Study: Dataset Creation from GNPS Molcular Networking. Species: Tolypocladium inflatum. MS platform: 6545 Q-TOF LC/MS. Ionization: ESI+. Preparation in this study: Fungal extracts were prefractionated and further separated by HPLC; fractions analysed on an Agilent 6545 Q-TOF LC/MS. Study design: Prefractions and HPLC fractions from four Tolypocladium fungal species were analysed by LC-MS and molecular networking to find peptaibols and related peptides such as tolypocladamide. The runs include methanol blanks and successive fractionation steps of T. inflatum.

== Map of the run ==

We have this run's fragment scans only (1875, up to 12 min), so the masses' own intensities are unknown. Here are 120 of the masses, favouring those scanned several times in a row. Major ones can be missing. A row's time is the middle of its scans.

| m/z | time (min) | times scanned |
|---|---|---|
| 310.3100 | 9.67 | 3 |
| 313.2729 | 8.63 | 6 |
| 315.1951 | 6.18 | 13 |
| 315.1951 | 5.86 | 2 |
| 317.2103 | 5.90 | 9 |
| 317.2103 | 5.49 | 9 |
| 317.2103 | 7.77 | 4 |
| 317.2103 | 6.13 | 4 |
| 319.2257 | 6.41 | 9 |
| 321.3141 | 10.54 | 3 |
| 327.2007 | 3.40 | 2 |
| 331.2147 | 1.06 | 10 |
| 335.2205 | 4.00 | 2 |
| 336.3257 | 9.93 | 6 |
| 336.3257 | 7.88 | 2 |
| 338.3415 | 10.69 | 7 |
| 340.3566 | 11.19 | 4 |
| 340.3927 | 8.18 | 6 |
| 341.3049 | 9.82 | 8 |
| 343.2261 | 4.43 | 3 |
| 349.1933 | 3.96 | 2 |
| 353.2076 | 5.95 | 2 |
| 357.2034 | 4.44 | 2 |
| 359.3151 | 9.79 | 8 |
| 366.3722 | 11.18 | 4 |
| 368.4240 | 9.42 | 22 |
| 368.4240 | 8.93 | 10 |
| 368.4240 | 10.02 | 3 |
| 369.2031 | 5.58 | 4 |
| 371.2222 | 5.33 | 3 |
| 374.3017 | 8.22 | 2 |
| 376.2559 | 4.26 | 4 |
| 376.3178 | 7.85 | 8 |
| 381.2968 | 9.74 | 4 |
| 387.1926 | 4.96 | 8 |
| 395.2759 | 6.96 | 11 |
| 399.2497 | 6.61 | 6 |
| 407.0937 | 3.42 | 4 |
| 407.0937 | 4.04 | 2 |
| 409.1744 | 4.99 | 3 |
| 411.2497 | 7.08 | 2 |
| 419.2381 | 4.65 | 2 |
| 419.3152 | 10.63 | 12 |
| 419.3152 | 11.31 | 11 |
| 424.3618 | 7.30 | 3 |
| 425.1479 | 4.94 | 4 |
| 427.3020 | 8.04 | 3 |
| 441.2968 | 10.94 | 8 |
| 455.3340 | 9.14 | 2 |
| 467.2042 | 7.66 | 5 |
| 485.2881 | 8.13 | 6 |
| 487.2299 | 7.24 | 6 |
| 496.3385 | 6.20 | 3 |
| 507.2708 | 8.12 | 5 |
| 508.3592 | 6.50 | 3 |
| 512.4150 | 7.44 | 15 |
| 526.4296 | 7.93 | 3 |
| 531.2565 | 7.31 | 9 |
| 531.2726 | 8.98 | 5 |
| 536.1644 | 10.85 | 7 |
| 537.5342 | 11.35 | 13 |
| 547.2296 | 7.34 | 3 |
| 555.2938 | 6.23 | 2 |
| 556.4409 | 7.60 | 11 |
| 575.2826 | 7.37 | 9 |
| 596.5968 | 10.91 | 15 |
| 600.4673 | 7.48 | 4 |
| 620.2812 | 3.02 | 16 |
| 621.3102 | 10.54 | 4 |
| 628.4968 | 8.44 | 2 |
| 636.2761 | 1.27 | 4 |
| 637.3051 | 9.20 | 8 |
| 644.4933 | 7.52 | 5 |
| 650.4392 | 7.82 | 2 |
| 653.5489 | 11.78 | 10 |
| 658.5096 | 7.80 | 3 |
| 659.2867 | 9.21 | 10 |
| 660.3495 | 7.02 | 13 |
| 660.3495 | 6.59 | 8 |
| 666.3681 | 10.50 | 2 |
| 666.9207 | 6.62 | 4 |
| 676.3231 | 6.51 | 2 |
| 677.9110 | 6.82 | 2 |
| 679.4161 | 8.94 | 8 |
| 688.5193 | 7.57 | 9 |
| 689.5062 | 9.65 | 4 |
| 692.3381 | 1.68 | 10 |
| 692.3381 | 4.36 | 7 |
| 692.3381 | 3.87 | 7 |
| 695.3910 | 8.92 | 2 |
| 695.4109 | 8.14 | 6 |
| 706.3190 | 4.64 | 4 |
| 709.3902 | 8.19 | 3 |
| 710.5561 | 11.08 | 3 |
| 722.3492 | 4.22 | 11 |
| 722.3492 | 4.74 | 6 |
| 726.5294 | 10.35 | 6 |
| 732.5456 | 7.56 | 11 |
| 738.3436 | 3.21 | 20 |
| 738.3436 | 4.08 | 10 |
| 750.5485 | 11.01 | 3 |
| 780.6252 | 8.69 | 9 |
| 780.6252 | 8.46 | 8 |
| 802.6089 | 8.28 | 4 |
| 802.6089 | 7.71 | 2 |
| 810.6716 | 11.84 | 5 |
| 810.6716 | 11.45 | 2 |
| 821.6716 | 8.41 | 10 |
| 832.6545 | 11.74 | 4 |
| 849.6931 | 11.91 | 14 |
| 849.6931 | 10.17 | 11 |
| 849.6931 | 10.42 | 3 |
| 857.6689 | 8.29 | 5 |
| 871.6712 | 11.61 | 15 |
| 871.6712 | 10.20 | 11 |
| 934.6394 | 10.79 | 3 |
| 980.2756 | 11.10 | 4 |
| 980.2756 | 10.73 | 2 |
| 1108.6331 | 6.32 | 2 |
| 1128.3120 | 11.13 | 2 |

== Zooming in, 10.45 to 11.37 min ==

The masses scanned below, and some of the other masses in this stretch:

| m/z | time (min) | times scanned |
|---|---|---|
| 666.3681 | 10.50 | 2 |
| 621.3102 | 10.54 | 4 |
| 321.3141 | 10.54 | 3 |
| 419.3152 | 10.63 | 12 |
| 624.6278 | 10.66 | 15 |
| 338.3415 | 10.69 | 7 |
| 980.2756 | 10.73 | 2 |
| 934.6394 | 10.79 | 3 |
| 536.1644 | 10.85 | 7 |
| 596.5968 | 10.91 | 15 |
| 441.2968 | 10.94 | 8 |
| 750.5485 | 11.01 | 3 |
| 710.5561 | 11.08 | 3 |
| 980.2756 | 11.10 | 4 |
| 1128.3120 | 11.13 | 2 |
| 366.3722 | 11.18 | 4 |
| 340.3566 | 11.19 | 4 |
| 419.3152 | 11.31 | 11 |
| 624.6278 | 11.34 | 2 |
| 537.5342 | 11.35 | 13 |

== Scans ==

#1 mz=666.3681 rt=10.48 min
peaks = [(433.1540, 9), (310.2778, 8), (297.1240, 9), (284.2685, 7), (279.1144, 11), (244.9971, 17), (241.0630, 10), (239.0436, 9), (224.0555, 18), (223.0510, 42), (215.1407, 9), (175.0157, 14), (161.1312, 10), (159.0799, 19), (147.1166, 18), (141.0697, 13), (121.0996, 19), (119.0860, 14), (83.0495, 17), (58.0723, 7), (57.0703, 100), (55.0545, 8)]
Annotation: Small ions: 147.1166 C11H15+, 141.0697 C11H9+, 119.0860 C9H11+, 83.0495 C5H7O+, 57.0703 C4H9+, 55.0545 C4H7+. Formula: undetermined. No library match.

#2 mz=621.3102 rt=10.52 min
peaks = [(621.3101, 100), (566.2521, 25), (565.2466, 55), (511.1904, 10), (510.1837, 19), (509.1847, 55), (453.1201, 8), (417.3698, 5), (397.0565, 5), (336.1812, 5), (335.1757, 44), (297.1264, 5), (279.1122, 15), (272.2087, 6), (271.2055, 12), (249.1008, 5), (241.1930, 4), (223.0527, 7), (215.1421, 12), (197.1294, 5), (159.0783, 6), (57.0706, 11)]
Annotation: Tentative composition C33H51O7P2+. This scan alone may not settle the call. Confidence 0.84.
Chance of each structure for C33H50O7P2 [M+H]+: CC(C)(C)c1ccc(OP2OCC3(CO2)COP(=O)(Oc2ccc(C(C)(C)C)cc2C(C)(C)C)OC3)c(C(C)(C)C)c1 (12%); CC(C)(C)c1ccc(OP2OCC3(CO2)COP(Oc2ccc(C(C)(C)C)cc2C(C)(C)CO)OC3)c(C(C)(C)C)c1 (in silico) (3%); not listed (85%)
Peak formulas, by exact mass: 621.3101: C33H51O7P2+ (precursor); 565.2466: C29H43O7P2+; 509.1847: C25H35O7P2+; 453.1201: C21H27O7P2+; 279.1122: C8H25O6P2+; 271.2055: C19H27O+; 249.1008: C7H23O5P2+; 215.1421: C15H19O+; 197.1294: C8H22O3P+; 57.0706: C4H9+

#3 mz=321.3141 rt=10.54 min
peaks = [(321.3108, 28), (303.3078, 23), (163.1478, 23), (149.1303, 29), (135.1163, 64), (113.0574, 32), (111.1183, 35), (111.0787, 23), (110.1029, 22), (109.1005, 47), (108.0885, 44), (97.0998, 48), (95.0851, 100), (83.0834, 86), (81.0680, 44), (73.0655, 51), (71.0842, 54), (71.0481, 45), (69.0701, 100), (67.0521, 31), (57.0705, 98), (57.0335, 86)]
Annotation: Ion formula C22H41O+; adduct and structure open. Confidence 0.97.
Peak formulas, by exact mass: 163.1478: C12H19+; 135.1163: C10H15+; 109.1005: C8H13+; 95.0851: C7H11+; 73.0655: C4H9O+; 71.0481: C4H7O+; 69.0701: C5H9+; 57.0705: C4H9+; 57.0335: C3H5O+

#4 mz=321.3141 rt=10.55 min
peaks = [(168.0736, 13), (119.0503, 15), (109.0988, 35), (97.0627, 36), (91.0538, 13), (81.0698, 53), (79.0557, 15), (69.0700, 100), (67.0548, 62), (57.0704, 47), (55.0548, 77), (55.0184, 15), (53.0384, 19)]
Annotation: Ion formula C22H41O+; adduct and structure open. Confidence 0.96.
Peak formulas, by exact mass: 91.0538: C7H7+; 81.0698: C6H9+; 69.0700: C5H9+; 67.0548: C5H7+; 57.0704: C4H9+; 55.0548: C4H7+; 55.0184: C3H3O+; 53.0384: C4H5+

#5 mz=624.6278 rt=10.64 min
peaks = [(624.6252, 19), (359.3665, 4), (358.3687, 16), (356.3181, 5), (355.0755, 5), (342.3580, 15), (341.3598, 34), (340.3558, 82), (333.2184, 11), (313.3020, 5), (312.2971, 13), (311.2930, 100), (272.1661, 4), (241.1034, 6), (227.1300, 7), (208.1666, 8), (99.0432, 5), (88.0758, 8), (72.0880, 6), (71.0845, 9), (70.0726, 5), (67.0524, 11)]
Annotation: C40H82NO3+; most likely C40H81NO3 as [M+H]+. No structure assigned. Confidence 0.92.
Chance of each structure for C40H81NO3 [M+H]+: 2-[2-hydroxyethyl(octadecyl)amino]ethyl octadecanoate, CCCCCCCCCCCCCCCCCCN(CCO)CCOC(=O)CCCCCCCCCCCCCCCCC (53%); not listed (47%)
Peak formulas, by exact mass: 624.6252: C40H82NO3+ (precursor); 358.3687: C22H48NO2+; 340.3558: C22H46NO+; 311.2930: C20H39O2+; 99.0432: C5H7O2+; 88.0758: C4H10NO+; 71.0845: C5H11+

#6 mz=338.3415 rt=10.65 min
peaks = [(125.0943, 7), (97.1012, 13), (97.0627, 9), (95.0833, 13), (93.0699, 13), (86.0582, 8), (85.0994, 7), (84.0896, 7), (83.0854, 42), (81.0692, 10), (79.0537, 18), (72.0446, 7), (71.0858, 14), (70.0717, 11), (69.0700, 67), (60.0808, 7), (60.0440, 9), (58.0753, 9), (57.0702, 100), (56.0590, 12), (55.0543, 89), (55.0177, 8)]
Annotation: Ion formula C22H44NO+; adduct and structure open. Confidence 1.00. Class: Fatty Acyls.
Peak formulas, by exact mass: 97.1012: C7H13+; 93.0699: C7H9+; 83.0854: C6H11+; 81.0692: C6H9+; 79.0537: C6H7+; 72.0446: C3H6NO+; 71.0858: C5H11+; 69.0700: C5H9+; 60.0808: C3H10N+; 60.0440: C2H6NO+; 57.0702: C4H9+; 55.0543: C4H7+; 55.0177: C3H3O+

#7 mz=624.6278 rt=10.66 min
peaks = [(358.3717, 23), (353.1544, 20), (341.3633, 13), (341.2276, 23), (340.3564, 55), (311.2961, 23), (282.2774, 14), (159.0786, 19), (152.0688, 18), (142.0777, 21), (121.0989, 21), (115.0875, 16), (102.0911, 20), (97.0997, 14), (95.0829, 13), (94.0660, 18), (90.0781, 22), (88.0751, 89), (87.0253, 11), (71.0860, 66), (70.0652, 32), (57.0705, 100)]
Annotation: Ion formula C40H82NO3+; adduct and structure open. Confidence 0.99. Class: Fatty Acyls.
Chance of each structure for C40H81NO3 [M+H]+: 2-[2-hydroxyethyl(octadecyl)amino]ethyl octadecanoate, CCCCCCCCCCCCCCCCCCN(CCO)CCOC(=O)CCCCCCCCCCCCCCCCC (44%); not listed (56%)
Peak formulas, by exact mass: 340.3564: C22H46NO+; 282.2774: C18H36NO+; 102.0911: C5H12NO+; 94.0660: C6H8N+; 88.0751: C4H10NO+; 71.0860: C5H11+; 70.0652: C4H8N+; 57.0705: C4H9+

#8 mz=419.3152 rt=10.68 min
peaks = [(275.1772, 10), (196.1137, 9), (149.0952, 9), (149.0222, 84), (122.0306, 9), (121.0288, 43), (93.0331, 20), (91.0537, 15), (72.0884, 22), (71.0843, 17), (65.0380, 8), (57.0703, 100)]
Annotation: [M+H]+, C26H42O4, C(CCCCCOC(=O)c1ccccc1C(=O)OCCCCCCC(C)C)C(C)C, Diisononyl phthalate [level 2] A positional isomer or stereoisomer could give the same spectrum. Class: Benzenoids / Benzene and substituted derivatives.
Peak formulas, by exact mass: 149.0222: C8H5O3+; 121.0288: C7H5O2+; 93.0331: C6H5O+; 65.0380: C5H5+; 57.0703: C4H9+

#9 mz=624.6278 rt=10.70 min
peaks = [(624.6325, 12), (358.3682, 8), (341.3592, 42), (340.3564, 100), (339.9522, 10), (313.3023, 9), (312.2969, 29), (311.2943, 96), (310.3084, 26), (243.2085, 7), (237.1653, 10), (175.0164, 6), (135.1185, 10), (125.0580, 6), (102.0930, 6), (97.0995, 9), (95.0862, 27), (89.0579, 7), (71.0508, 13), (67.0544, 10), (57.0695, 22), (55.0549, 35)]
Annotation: C40H82NO3+; most likely C40H81NO3 as [M+H]+. No structure assigned. Confidence 0.91.
Chance of each structure for C40H81NO3 [M+H]+: 2-[2-hydroxyethyl(octadecyl)amino]ethyl octadecanoate, CCCCCCCCCCCCCCCCCCN(CCO)CCOC(=O)CCCCCCCCCCCCCCCCC (53%); not listed (47%)
Peak formulas, by exact mass: 624.6325: C40H82NO3+ (precursor); 358.3682: C22H48NO2+; 340.3564: C22H46NO+; 311.2943: C20H39O2+; 310.3084: C20H40NO+; 95.0862: C7H11+; 67.0544: C5H7+; 57.0695: C4H9+; 55.0549: C4H7+

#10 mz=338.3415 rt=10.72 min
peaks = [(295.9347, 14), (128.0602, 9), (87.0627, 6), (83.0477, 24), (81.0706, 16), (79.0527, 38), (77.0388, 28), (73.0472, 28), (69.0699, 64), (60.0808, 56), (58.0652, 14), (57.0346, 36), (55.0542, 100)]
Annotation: Ion formula C22H44NO+; adduct and structure open. Confidence 0.98.
Peak formulas, by exact mass: 81.0706: C6H9+; 77.0388: C6H5+; 69.0699: C5H9+; 60.0808: C3H10N+; 58.0652: C3H8N+; 55.0542: C4H7+

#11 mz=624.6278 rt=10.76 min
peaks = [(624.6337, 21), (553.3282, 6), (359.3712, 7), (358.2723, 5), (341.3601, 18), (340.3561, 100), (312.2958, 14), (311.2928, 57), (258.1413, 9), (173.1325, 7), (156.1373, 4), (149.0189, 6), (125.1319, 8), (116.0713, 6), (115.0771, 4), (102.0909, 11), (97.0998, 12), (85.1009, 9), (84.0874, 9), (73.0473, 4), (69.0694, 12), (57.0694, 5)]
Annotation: C40H82NO3+; most likely C40H81NO3 as [M+H]+. No structure assigned. Confidence 0.91. Class: Fatty Acyls.
Chance of each structure for C40H81NO3 [M+H]+: 2-[2-hydroxyethyl(octadecyl)amino]ethyl octadecanoate, CCCCCCCCCCCCCCCCCCN(CCO)CCOC(=O)CCCCCCCCCCCCCCCCC (53%); not listed (47%)
Peak formulas, by exact mass: 624.6337: C40H82NO3+ (precursor); 340.3561: C22H46NO+; 311.2928: C20H39O2+; 173.1325: C13H17+; 156.1373: C9H18NO+; 125.1319: C9H17+; 116.0713: C5H10NO2+; 102.0909: C5H12NO+; 85.1009: C6H13+; 69.0694: C5H9+; 57.0694: C4H9+

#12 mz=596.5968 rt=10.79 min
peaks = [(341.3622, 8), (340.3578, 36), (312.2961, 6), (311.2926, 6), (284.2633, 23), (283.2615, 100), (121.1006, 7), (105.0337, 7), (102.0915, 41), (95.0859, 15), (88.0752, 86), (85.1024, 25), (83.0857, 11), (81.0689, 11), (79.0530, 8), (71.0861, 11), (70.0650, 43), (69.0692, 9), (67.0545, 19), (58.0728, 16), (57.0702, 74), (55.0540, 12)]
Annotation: Ion formula C38H78NO3+; adduct and structure open. Confidence 1.00.
Peak formulas, by exact mass: 340.3578: C22H46NO+; 311.2926: C20H39O2+; 283.2615: C18H35O2+; 121.1006: C9H13+; 95.0859: C7H11+; 83.0857: C6H11+; 81.0689: C6H9+; 71.0861: C5H11+; 69.0692: C5H9+; 67.0545: C5H7+; 57.0702: C4H9+; 55.0540: C4H7+

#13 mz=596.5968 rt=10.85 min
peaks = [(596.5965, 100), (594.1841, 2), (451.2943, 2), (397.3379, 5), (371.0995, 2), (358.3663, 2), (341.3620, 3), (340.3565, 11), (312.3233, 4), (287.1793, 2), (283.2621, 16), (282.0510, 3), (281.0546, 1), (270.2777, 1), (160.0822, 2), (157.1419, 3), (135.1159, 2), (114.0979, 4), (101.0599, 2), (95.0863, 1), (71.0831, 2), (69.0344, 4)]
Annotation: Ion formula C38H78NO3+; adduct and structure open. Confidence 0.91.
Chance of each structure for C38H77NO3 [M+H]+: pentatriacontan-18-yl N-(2-hydroxyethyl)carbamate, CCCCCCCCCCCCCCCCCC(CCCCCCCCCCCCCCCCC)OC(=O)NCCO (7%); 2-[2-hydroxyethyl(octadecyl)amino]ethyl hexadecanoate, CCCCCCCCCCCCCCCCCCN(CCO)CCOC(=O)CCCCCCCCCCCCCCC (3%); not listed (90%)
Peak formulas, by exact mass: 596.5965: C38H78NO3+ (precursor); 358.3663: C22H48NO2+; 340.3565: C22H46NO+; 283.2621: C18H35O2+; 270.2777: C17H36NO+; 135.1159: C10H15+; 101.0599: C5H9O2+; 95.0863: C7H11+; 69.0344: C4H5O+

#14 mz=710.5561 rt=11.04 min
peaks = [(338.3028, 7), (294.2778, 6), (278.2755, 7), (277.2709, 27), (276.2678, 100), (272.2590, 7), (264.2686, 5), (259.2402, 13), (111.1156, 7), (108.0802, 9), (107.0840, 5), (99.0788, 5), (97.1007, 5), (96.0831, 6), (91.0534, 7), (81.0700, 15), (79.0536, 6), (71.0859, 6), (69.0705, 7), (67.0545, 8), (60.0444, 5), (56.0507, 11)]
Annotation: Ion formula C41H76NO8+; adduct and structure open. Confidence 0.98. Class: Sphingolipids.
Peak formulas, by exact mass: 338.3028: C21H40NO2+; 294.2778: C19H36NO+; 276.2678: C19H34N+; 272.2590: C16H34NO2+; 264.2686: C18H34N+; 259.2402: C19H31+; 108.0802: C7H10N+; 97.1007: C7H13+; 91.0534: C7H7+; 81.0700: C6H9+; 79.0536: C6H7+; 71.0859: C5H11+; 69.0705: C5H9+; 67.0545: C5H7+; 60.0444: C2H6NO+

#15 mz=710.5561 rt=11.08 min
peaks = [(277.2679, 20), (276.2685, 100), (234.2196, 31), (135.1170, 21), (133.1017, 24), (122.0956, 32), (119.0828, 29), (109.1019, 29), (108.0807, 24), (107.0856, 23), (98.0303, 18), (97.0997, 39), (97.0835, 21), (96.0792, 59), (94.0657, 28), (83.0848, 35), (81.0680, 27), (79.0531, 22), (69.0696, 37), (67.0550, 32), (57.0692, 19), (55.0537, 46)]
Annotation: Ion formula C41H76NO8+; adduct and structure open. Confidence 0.98. Class: Sphingolipids.
Peak formulas, by exact mass: 276.2685: C19H34N+; 135.1170: C10H15+; 133.1017: C10H13+; 122.0956: C8H12N+; 109.1019: C8H13+; 108.0807: C7H10N+; 107.0856: C8H11+; 94.0657: C6H8N+; 83.0848: C6H11+; 69.0696: C5H9+; 67.0550: C5H7+; 57.0692: C4H9+; 55.0537: C4H7+

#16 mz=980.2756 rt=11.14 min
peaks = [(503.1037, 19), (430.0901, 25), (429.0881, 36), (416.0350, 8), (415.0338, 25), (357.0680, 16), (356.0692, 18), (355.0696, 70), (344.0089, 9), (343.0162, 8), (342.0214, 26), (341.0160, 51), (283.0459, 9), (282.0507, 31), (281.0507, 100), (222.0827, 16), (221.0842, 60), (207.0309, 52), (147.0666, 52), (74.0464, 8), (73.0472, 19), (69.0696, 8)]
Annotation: Small ions: 69.0696 C5H9+. Formula: undetermined. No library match.

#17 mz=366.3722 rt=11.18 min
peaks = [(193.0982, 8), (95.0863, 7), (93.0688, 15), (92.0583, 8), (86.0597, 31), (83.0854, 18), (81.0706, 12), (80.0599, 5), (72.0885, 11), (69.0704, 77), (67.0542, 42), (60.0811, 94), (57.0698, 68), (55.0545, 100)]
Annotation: Tentative composition C24H48NO+. Confidence 0.68.
Peak formulas, by exact mass: 95.0863: C7H11+; 93.0688: C7H9+; 86.0597: C4H8NO+; 83.0854: C6H11+; 81.0706: C6H9+; 69.0704: C5H9+; 67.0542: C5H7+; 60.0811: C3H10N+; 57.0698: C4H9+; 55.0545: C4H7+

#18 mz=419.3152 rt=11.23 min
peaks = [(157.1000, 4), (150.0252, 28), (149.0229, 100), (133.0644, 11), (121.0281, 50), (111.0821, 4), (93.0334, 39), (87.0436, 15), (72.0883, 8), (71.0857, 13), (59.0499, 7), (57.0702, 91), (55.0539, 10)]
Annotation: Tentative: Diisononyl phthalate (C26H42O4, [M+H]+), CC(C)CCCCCCOC(=O)c1ccccc1C(=O)OCCCCCCC(C)C, or a close isomer. Class: Benzene and substituted derivatives.
Peak formulas, by exact mass: 149.0229: C8H5O3+; 121.0281: C7H5O2+; 93.0334: C6H5O+; 71.0857: C5H11+; 57.0702: C4H9+

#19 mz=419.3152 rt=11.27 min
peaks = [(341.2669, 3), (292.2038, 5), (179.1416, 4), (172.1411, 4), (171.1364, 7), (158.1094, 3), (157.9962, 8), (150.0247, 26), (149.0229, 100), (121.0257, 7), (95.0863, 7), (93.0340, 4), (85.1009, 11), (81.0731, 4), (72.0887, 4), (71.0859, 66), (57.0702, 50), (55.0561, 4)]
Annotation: Level 3: C26H42O4 | [M+H]+ | Diisononyl phthalate or isomer | CC(C)CCCCCCOC(=O)c1ccccc1C(=O)OCCCCCCC(C)C.
Peak formulas, by exact mass: 149.0229: C8H5O3+; 85.1009: C6H13+; 71.0859: C5H11+; 57.0702: C4H9+

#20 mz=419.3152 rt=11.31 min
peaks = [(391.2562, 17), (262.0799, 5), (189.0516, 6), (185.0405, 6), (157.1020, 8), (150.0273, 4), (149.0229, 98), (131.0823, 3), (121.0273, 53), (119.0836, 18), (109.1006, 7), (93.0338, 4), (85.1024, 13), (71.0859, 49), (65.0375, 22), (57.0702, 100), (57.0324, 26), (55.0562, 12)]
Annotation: Tentative: Diisononyl phthalate (C26H42O4, [M+H]+), CC(C)CCCCCCOC(=O)c1ccccc1C(=O)OCCCCCCC(C)C, or a close isomer.
Peak formulas, by exact mass: 149.0229: C8H5O3+; 121.0273: C7H5O2+; 93.0338: C6H5O+; 71.0859: C5H11+; 65.0375: C5H5+; 57.0702: C4H9+

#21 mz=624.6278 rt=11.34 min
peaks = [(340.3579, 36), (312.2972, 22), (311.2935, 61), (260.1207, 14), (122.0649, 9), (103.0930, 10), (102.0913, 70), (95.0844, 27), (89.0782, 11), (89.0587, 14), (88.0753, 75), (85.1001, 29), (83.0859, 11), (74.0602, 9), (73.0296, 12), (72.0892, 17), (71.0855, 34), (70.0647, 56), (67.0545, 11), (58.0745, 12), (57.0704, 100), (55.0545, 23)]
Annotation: Ion formula C40H82NO3+; adduct and structure open. Confidence 0.99. Class: Fatty Acyls.
Chance of each structure for C40H81NO3 [M+H]+: 2-[2-hydroxyethyl(octadecyl)amino]ethyl octadecanoate, CCCCCCCCCCCCCCCCCCN(CCO)CCOC(=O)CCCCCCCCCCCCCCCCC (29%); not listed (71%)
Peak formulas, by exact mass: 340.3579: C22H46NO+; 311.2935: C20H39O2+; 102.0913: C5H12NO+; 88.0753: C4H10NO+; 85.1001: C6H13+; 83.0859: C6H11+; 74.0602: C3H8NO+; 71.0855: C5H11+; 70.0647: C4H8N+; 67.0545: C5H7+; 57.0704: C4H9+; 55.0545: C4H7+

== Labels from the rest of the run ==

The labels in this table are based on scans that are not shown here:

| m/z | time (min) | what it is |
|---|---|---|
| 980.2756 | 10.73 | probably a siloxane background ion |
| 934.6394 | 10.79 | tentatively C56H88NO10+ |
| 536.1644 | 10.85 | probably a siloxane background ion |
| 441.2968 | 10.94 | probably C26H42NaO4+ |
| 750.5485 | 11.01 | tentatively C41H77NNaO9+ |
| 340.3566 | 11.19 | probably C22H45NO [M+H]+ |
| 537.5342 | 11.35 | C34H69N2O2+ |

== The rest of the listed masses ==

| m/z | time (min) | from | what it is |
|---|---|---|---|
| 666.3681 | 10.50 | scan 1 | no label |
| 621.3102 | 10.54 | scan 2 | tentatively C33H51O7P2+ |
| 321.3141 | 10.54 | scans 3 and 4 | C22H41O+ |
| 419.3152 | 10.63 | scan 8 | putatively Diisononyl phthalate or an isomer, C26H42O4 [M+H]+, usually a lab contaminant |
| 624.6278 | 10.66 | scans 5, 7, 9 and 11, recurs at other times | probably C40H81NO3 [M+H]+ (perhaps background, or a peak's tail) |
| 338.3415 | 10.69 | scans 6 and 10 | C22H44NO+ |
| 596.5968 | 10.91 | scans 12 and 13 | C38H78NO3+ |
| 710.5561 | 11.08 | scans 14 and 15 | C41H76NO8+ |
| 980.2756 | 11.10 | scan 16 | no label |
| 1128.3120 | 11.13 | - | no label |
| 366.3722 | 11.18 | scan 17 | tentatively C24H48NO+ |
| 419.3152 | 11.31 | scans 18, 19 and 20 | tentatively Diisononyl phthalate or an isomer, C26H42O4 [M+H]+, usually a lab contaminant |
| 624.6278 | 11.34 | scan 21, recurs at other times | C40H82NO3+ (perhaps background, or a peak's tail) |